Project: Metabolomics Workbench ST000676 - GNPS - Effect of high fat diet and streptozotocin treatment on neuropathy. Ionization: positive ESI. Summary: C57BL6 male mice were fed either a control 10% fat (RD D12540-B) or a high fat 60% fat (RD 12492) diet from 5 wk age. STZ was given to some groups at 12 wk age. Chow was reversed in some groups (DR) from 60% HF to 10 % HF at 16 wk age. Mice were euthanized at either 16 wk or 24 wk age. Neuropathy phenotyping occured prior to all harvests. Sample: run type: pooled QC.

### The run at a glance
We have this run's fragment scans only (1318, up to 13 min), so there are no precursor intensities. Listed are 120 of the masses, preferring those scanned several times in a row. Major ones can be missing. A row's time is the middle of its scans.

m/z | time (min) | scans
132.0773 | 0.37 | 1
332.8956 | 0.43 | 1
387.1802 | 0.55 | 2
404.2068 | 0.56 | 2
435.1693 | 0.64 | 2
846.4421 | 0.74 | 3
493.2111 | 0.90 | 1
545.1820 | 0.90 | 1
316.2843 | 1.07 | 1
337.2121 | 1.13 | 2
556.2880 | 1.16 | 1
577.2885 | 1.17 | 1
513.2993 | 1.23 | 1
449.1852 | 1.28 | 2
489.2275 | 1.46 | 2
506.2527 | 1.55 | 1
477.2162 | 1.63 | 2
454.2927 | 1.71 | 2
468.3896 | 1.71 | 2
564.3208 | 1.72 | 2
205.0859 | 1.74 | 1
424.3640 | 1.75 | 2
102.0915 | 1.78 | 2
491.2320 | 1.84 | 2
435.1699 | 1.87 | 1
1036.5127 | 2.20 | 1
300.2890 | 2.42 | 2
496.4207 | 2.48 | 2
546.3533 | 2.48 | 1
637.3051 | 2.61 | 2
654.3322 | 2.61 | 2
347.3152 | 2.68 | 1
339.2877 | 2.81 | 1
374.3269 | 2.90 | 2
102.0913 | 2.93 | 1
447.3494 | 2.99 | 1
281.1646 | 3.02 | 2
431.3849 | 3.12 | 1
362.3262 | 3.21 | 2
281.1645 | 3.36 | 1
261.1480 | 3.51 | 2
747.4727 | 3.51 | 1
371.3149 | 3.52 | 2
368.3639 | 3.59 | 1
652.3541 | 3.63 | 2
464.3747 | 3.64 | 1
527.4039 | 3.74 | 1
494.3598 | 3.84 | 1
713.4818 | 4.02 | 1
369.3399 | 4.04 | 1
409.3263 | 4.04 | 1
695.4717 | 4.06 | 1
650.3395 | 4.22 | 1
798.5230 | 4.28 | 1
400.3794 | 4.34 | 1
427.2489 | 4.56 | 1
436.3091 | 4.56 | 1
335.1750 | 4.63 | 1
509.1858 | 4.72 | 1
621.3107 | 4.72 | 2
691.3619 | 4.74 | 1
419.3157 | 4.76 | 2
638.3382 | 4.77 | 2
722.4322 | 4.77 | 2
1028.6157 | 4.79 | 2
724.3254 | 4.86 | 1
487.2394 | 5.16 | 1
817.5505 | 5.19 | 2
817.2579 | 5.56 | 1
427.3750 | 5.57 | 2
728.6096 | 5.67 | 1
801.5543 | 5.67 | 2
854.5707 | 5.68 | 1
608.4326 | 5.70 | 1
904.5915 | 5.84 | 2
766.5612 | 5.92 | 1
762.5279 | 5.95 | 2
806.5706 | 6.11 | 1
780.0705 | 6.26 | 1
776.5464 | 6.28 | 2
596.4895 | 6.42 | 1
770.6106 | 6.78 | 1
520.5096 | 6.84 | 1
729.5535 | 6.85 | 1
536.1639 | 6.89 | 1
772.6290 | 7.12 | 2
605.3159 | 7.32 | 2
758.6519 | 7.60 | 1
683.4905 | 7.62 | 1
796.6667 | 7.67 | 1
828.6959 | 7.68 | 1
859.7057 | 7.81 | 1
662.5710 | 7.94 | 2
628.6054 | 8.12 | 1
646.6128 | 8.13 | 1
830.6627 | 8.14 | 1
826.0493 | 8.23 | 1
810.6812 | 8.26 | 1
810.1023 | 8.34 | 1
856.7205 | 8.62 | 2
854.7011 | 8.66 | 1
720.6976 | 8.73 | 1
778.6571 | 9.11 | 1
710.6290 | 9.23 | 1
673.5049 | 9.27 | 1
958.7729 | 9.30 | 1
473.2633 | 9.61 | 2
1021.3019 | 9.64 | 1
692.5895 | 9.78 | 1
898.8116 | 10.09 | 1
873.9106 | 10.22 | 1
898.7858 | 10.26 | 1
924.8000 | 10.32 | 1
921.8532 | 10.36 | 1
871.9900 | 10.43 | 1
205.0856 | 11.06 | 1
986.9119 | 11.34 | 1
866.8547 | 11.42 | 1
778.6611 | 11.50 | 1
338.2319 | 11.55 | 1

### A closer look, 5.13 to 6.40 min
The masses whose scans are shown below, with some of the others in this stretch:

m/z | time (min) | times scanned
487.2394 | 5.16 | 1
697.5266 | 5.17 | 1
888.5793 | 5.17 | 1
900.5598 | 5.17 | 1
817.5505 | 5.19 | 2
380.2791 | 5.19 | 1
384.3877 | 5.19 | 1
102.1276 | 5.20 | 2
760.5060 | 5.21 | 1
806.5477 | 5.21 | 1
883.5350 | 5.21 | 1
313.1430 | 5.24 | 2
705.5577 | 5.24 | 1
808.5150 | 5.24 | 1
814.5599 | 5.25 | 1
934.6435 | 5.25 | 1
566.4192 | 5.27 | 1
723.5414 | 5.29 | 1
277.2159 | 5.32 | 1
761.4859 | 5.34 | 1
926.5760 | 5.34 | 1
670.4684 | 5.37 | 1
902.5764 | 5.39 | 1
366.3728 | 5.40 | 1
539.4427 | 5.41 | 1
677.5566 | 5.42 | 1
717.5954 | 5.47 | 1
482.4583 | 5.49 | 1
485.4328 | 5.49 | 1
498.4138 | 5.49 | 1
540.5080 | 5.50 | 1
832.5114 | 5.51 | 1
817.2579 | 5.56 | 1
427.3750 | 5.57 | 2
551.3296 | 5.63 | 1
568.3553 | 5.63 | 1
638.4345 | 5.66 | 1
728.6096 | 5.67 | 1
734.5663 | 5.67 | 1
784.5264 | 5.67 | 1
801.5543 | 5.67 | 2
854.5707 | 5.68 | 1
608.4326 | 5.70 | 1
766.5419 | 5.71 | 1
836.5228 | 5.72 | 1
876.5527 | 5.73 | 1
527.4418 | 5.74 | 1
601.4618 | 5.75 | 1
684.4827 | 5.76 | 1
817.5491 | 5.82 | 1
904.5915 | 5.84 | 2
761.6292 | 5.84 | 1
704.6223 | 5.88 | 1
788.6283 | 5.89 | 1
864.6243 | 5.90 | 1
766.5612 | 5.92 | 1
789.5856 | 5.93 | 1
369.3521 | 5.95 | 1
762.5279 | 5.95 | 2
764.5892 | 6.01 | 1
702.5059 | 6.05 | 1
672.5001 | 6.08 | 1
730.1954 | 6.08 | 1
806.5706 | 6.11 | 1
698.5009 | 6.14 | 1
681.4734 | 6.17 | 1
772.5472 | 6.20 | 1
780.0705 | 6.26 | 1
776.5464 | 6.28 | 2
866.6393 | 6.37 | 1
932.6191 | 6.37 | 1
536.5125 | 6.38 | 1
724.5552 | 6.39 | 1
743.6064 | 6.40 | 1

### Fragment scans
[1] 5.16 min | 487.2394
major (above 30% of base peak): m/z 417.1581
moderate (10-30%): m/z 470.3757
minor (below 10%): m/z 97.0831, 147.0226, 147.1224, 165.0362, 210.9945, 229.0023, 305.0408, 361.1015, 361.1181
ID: C24H41O6P2+; most likely C24H40O6P2 as [M+H]+. No structure assigned.
Candidates for C24H40O6P2 [M+H]+, with the chance of each: 0.20 CC(C)(C)COP1OCC2(CO1)COP(Oc1ccc(C(C)(C)C)cc1C(C)(C)C)OC2 (in silico); 0.80 none of these
Peaks: 229.0023 C5H11O6P2+; 417.1581 C19H31O6P2+ loss of C5H10

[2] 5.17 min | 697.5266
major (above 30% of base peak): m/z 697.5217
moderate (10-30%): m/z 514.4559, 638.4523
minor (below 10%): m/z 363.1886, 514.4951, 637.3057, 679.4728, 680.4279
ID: Lipid SM 32:1;O2 (C37H75N2O6P, [M+Na]+); chains and positions are not fixed.
Peaks: 514.4559 C32H61NNaO2+ loss of C5H14NO4P; 638.4523 C34H66NNaO6P+ loss of C3H9N; 697.5217 precursor

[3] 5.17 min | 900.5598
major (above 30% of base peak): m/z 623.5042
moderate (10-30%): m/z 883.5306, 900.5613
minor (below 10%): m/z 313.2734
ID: C47H83NO13P+; most likely C47H79O13P as [M+NH4]+. No structure assigned. Class: Glycerophospholipids.
Peaks: 883.5306 C47H80O13P+ loss of NH3; 900.5613 precursor

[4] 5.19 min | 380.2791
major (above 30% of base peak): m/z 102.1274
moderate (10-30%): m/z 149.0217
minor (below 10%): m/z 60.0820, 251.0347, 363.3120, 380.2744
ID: By mass alone: 102.1274 C6H16N+. Formula candidates: C22H38NO4+ 0.31.

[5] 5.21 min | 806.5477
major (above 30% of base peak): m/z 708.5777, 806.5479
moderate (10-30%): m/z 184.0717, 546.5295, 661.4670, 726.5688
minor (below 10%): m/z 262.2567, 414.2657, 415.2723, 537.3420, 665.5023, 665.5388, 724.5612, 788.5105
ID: A weak lead: SHexCer 36:2;O2, C42H79NO11S, [M+H]+.
Peaks: 414.2657 C22H40NO4S+; 537.3420 C27H53O8S+; 665.5023 C36H73O8S+ loss of C6H7NO3; 665.5388 C37H77O7S+ loss of C5H3NO4; 708.5777 C42H78NO7+ loss of H2O4S; 788.5105 C42H76O11S+•; 806.5479 precursor

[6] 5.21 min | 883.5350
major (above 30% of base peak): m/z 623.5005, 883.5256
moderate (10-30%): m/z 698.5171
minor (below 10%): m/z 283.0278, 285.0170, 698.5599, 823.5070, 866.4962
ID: Comes out with scan 3, and together they fit one molecule, C47H79O13P, as [M+NH4]+ there and [M+H]+ here. So this ion is probably C47H80O13P+.
Peaks: 823.5070 C45H76O11P+ loss of C2H4O2; 883.5256 precursor

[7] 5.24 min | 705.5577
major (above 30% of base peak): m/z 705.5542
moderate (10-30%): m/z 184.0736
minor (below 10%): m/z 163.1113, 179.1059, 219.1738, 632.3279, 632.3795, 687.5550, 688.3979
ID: A weak lead: SM 33:1;O3, C38H77N2O7P, [M+H]+.
Peaks: 163.1113 C11H15O+; 179.1059 C11H15O2+; 184.0736 C5H15NO4P+; 219.1738 C15H23O+; 705.5542 precursor

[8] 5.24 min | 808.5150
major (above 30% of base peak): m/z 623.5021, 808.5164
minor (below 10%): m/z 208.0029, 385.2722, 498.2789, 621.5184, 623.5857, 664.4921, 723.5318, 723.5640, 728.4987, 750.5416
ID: Level 3: PS 38:6 | C44H74NO10P | [M+H]+.

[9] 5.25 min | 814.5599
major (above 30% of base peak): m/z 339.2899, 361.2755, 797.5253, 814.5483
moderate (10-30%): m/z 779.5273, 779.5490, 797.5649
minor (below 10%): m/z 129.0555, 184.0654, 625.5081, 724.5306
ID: Ion formula C44H81NO10P+; adduct and structure open.
Peaks: 339.2899 C21H39O3+; 814.5483 precursor

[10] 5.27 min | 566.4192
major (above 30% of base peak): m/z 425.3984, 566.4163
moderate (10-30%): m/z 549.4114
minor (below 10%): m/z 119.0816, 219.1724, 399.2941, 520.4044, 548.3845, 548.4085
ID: [M+H]+ of LPE 24:0, C29H60NO7P (rule-based lipid annotation).
Peaks: 425.3984 C27H53O3+ loss of C2H8NO4P; 548.4085 C29H59NO6P+ loss of H2O; 566.4163 precursor

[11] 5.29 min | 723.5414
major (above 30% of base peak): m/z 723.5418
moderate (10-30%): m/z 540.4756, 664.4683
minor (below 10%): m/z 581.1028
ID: Likely the lipid SM 34:2;O2 (C39H77N2O6P, [M+Na]+).
Peaks: 664.4683 C36H68NNaO6P+ loss of C3H9N; 723.5418 precursor

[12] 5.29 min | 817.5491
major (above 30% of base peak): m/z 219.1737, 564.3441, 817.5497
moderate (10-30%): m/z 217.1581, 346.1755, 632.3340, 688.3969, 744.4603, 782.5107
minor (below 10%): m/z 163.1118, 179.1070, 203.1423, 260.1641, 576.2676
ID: C48H73N4O7+; most likely C48H69N3O7 as [M+NH4]+. No structure assigned. Class: Benzene and substituted derivatives.
Candidates for C48H69N3O7 [M+NH4]+, with the chance of each: 0.12 CC(C)(C)c1cc(Cn2c(=O)n(Cc3cc(C(C)(C)C)c(O)c(C(C)(C)C)c3)c(=O)n(C(O)c3cc(C(C)(C)C)c(O)c(C(C)(C)C)c3)c2=O)cc(C(C)(C)C)c1O (in silico); 0.04 CC(C)(C)c1cc(Cn2c(=O)n(Cc3cc(C(C)(C)C)c(O)c(C(C)(C)C)c3)c(=O)n(Cc3cc(C(C)(C)C)c(O)c(C(C)(C)CO)c3)c2=O)cc(C(C)(C)C)c1O (in silico); 0.84 none of these
Peaks: 217.1581 C15H21O+; 219.1737 C15H23O+; 260.1641 C16H22NO2+; 346.1755 C18H24N3O4+; 564.3441 C33H46N3O5+; 632.3340 C36H46N3O7+ loss of C12H27N; 688.3969 C40H54N3O7+ loss of C8H19N; 744.4603 C44H62N3O7+ loss of C4H11N; 782.5107 C48H68N3O6+ loss of H2O + NH3; 817.5497 precursor

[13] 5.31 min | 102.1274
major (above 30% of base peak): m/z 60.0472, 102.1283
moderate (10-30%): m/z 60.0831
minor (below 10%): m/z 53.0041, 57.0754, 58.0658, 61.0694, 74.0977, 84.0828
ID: Tentative composition C6H16N+.

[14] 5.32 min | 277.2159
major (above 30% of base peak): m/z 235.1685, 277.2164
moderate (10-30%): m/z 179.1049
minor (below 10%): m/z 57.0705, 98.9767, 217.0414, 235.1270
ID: C18H29O2+; most likely C18H28O2 as [M+H]+. No structure assigned.
Peaks: 235.1685 C15H23O2+ loss of C3H6; 277.2164 precursor

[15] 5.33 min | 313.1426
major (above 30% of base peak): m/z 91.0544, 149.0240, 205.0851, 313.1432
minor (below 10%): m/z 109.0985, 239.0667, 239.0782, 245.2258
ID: Likely Benzyl butyl phthalate, CCCCOC(=O)c1ccccc1C(=O)OCc1ccccc1 or a close isomer (C19H20O4, [M+H]+). Class: Benzene and substituted derivatives.
Candidates for C19H20O4 [M+H]+, with the chance of each: 0.45 Benzyl butyl phthalate, CCCCOC(=O)c1ccccc1C(=O)OCc1ccccc1; 0.55 none of these
Peaks: 91.0544 C7H7+; 149.0240 C8H5O3+ loss of C11H16O; 205.0851 C12H13O3+ loss of C7H8O; 313.1432 precursor

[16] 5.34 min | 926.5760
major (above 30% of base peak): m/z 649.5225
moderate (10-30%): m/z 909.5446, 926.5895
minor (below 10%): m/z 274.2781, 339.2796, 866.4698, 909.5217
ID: PI 40:7, C49H81O13P, [M+NH4]+; phosphatidylinositol by its class-specific fragments.
Peaks: 649.5225 C36H73O9+; 909.5446 C49H82O13P+ loss of NH3

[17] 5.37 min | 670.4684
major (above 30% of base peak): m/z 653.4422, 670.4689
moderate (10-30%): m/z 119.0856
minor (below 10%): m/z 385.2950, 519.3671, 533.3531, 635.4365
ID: C40H64NO7+; most likely C40H60O7 as [M+NH4]+. No structure assigned.
Peaks: 119.0856 C9H11+; 519.3671 C31H51O6+ loss of C9H13NO; 653.4422 C40H61O7+ loss of NH3; 670.4689 precursor

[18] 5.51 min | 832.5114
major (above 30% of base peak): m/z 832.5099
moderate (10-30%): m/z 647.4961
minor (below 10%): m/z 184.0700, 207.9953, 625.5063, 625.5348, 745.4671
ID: Ion formula C44H76NNaO10P+; adduct and structure open.

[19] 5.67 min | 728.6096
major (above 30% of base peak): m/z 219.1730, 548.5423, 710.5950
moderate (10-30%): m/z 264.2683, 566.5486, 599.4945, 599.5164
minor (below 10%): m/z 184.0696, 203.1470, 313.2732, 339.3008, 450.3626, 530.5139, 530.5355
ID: Neutral losses: H2O to 710.5950, C6H12O6 to 548.5423.

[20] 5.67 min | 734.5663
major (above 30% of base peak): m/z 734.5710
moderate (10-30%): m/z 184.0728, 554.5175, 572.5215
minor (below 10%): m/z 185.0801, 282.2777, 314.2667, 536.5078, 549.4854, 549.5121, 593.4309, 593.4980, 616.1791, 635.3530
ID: PC 32:0, C40H80NO8P, [M+H]+; phosphatidylcholine by its class-specific fragments. Only the total of carbons and double bonds is known.
Peaks: 184.0728 C5H15NO4P+; 185.0801 C9H13O4+; 282.2777 C18H36NO+; 314.2667 C18H36NO3+; 549.4854 C35H65O4+; 572.5215 C34H70NO5+ loss of C6H11O3P; 734.5710 precursor

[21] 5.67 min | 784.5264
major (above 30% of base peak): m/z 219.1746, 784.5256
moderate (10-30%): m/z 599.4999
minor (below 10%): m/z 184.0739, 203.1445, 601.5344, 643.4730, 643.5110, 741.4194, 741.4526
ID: C48H70N3O6+; most likely C48H69N3O6 as [M+H]+. No structure assigned.
Peaks: 219.1746 C15H23O+; 784.5256 precursor

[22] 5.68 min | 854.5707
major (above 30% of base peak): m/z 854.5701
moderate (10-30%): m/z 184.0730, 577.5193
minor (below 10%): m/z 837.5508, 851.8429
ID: Tentative composition C43H85NO13P+.
Peaks: 184.0730 C5H15NO4P+; 577.5193 C37H69O4+; 837.5508 C43H82O13P+ loss of NH3; 854.5701 precursor

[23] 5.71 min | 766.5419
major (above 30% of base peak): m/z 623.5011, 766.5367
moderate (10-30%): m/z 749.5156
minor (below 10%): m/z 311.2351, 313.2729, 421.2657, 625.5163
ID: Tentative composition C43H77NO8P+.

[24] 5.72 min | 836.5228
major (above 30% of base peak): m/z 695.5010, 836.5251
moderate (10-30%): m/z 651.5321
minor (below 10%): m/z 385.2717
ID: Tentative composition C49H75NO8P+.
Peaks: 651.5321 C43H71O4+ loss of C6H4NO4P; 695.5010 C47H67O4+ loss of C2H8NO4P; 836.5251 precursor

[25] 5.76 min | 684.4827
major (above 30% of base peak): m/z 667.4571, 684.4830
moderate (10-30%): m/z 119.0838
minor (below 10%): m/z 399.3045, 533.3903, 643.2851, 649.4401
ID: Neutral losses: NH3 to 667.4571.

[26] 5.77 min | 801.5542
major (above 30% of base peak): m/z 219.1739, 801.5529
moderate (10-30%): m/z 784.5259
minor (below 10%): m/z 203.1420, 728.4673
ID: Comes out with scan 21, and the two masses fit one molecule, C48H69N3O6, as [M+H]+ there and [M+NH4]+ here. Tentatively Irganox 3114, CC(C)(C)c1cc(Cn2c(=O)n(Cc3cc(C(C)(C)C)c(O)c(C(C)(C)C)c3)c(=O)n(Cc3cc(C(C)(C)C)c(O)c(C(C)(C)C)c3)c2=O)cc(C(C)(C)C)c1O (C48H69N3O6, [M+NH4]+).
Candidates for C48H69N3O6 [M+NH4]+, with the chance of each: 0.65 Irganox 3114, CC(C)(C)c1cc(Cn2c(=O)n(Cc3cc(C(C)(C)C)c(O)c(C(C)(C)C)c3)c(=O)n(Cc3cc(C(C)(C)C)c(O)c(C(C)(C)C)c3)c2=O)cc(C(C)(C)C)c1O; 0.35 none of these
Peaks: 219.1739 C15H23O+; 784.5259 C48H70N3O6+ loss of NH3; 801.5529 precursor

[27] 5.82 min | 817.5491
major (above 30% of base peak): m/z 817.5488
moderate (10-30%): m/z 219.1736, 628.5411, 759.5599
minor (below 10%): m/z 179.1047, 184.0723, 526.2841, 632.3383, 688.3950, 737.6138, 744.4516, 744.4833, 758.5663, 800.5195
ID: Ion formula C48H73N4O7+; adduct and structure open. Class: Benzene and substituted derivatives. A better scan would help confirm this.
Candidates for C48H69N3O7 [M+NH4]+, with the chance of each: 0.07 CC(C)(C)c1cc(Cn2c(=O)n(Cc3cc(C(C)(C)C)c(O)c(C(C)(C)C)c3)c(=O)n(Cc3cc(C(C)(C)C)c(O)c(C(C)(C)CO)c3)c2=O)cc(C(C)(C)C)c1O (in silico); 0.05 CC(C)(C)c1cc(Cn2c(=O)n(Cc3cc(C(C)(C)C)c(O)c(C(C)(C)C)c3)c(=O)n(Cc3cc(C(C)(C)C)c(O)c(C(C)(C)C)c3O)c2=O)cc(C(C)(C)C)c1O (in silico); 0.88 none of these
Peaks: 179.1047 C9H13N3O+•; 219.1736 C15H23O+; 526.2841 C33H38N2O4+•; 688.3950 C40H54N3O7+ loss of C8H19N; 744.4833 C46H66NO7+ loss of C2H7N3; 800.5195 C48H70N3O7+ loss of NH3; 817.5488 precursor

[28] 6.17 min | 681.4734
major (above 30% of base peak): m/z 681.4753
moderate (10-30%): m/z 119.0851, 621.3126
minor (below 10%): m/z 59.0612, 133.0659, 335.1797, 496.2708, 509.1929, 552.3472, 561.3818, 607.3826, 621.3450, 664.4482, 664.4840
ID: Neutral losses: NH3 to 664.4482. By mass alone: 119.0851 C9H11+, 59.0612 C2H7N2+.

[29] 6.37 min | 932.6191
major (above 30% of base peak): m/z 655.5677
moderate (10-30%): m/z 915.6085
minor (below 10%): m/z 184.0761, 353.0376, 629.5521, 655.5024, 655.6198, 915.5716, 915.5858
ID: Ion formula C49H91NO13P+; adduct and structure open. Class: Glycerophospholipids.

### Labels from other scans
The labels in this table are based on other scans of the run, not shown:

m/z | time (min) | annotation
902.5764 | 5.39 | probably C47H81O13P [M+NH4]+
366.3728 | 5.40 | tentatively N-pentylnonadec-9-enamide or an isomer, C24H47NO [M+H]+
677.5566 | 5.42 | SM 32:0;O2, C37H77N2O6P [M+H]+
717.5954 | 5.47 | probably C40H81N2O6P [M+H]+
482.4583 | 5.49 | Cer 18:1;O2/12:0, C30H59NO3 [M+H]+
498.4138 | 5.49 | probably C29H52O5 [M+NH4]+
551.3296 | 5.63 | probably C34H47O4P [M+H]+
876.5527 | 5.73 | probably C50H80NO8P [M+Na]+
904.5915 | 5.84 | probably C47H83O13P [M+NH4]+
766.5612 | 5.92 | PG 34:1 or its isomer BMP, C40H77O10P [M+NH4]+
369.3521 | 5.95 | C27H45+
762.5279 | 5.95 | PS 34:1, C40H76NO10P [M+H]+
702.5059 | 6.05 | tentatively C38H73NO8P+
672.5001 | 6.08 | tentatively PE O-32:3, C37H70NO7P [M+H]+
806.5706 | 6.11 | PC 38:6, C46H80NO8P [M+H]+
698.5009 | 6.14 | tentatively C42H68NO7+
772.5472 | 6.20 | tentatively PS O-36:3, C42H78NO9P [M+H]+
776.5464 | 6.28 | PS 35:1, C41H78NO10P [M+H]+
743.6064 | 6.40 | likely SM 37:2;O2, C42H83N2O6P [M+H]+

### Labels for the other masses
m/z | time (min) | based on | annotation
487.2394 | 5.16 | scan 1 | probably C24H40O6P2 [M+H]+
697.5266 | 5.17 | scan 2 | SM 32:1;O2, C37H75N2O6P [M+Na]+
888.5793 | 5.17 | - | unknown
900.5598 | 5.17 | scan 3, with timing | probably [M+NH4]+ of the molecule that gives 883.5350 (C47H79O13P)
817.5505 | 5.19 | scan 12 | probably C48H69N3O7 [M+NH4]+
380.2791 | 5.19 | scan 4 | unknown
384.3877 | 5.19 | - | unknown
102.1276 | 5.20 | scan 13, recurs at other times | tentatively C6H16N+ (perhaps background, or a peak's tail)
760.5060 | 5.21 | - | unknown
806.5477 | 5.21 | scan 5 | tentatively SHexCer 36:2;O2, C42H79NO11S [M+H]+
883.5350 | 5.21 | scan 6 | probably C47H79O13P [M+H]+
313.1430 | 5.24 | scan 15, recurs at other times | likely Benzyl butyl phthalate or an isomer, C19H20O4 [M+H]+, usually a lab contaminant (perhaps background, or a peak's tail)
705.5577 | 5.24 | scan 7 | tentatively SM 33:1;O3, C38H77N2O7P [M+H]+
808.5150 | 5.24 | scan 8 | PS 38:6, C44H74NO10P [M+H]+
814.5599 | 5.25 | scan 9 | C44H81NO10P+
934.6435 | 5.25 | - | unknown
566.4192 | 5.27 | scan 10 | LPE 24:0, C29H60NO7P [M+H]+
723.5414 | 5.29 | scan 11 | likely SM 34:2;O2, C39H77N2O6P [M+Na]+
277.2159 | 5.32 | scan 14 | probably C18H28O2 [M+H]+
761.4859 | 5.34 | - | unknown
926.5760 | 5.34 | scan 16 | PI 40:7, C49H81O13P [M+NH4]+
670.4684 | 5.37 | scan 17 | probably C40H60O7 [M+NH4]+
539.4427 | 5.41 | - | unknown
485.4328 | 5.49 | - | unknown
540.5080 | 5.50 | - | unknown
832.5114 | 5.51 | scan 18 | probably C44H76NNaO10P+
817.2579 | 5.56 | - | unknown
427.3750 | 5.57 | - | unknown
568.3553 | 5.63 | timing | probably [M+NH4]+ of the molecule that gives 551.3296 (C34H47O4P)
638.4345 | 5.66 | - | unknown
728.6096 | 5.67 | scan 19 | unknown
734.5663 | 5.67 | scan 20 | PC 32:0, C40H80NO8P [M+H]+
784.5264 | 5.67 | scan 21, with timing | probably [M+H]+ of the molecule that gives 801.5543 (tentatively Irganox 3114), usually a lab contaminant
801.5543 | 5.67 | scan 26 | tentatively Irganox 3114, C48H69N3O6 [M+NH4]+, usually a lab contaminant
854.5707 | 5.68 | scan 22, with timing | tentatively C43H85NO13P+, though it may just be [M+H]+ of the molecule that gives 876.5527 (C50H80NO8P)
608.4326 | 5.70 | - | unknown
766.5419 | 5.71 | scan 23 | tentatively C43H77NO8P+
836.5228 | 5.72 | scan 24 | tentatively C49H75NO8P+
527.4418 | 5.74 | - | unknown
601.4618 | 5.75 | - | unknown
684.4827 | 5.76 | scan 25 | unknown
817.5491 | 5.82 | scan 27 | probably C48H73N4O7+
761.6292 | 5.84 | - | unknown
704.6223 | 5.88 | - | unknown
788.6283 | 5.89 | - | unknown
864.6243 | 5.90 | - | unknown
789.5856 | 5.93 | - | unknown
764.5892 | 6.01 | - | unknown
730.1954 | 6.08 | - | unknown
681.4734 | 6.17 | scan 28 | unknown
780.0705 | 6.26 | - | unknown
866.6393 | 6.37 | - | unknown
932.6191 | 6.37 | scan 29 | C49H91NO13P+
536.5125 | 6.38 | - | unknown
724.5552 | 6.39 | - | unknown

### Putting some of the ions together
- At 5.21 min, 2 masses probably come from one molecule, C47H79O13P: 883.5350 [M+H]+ and 900.5598 [M+NH4]+.
- At 5.63 min, 2 masses probably come from one molecule, C34H47O4P: 551.3296 [M+H]+ and 568.3553 [M+NH4]+.
- At 5.67 min, 2 masses probably come from one molecule, tentatively Irganox 3114 (C48H69N3O6), usually a lab contaminant: 801.5543 [M+NH4]+ and 784.5264 [M+H]+.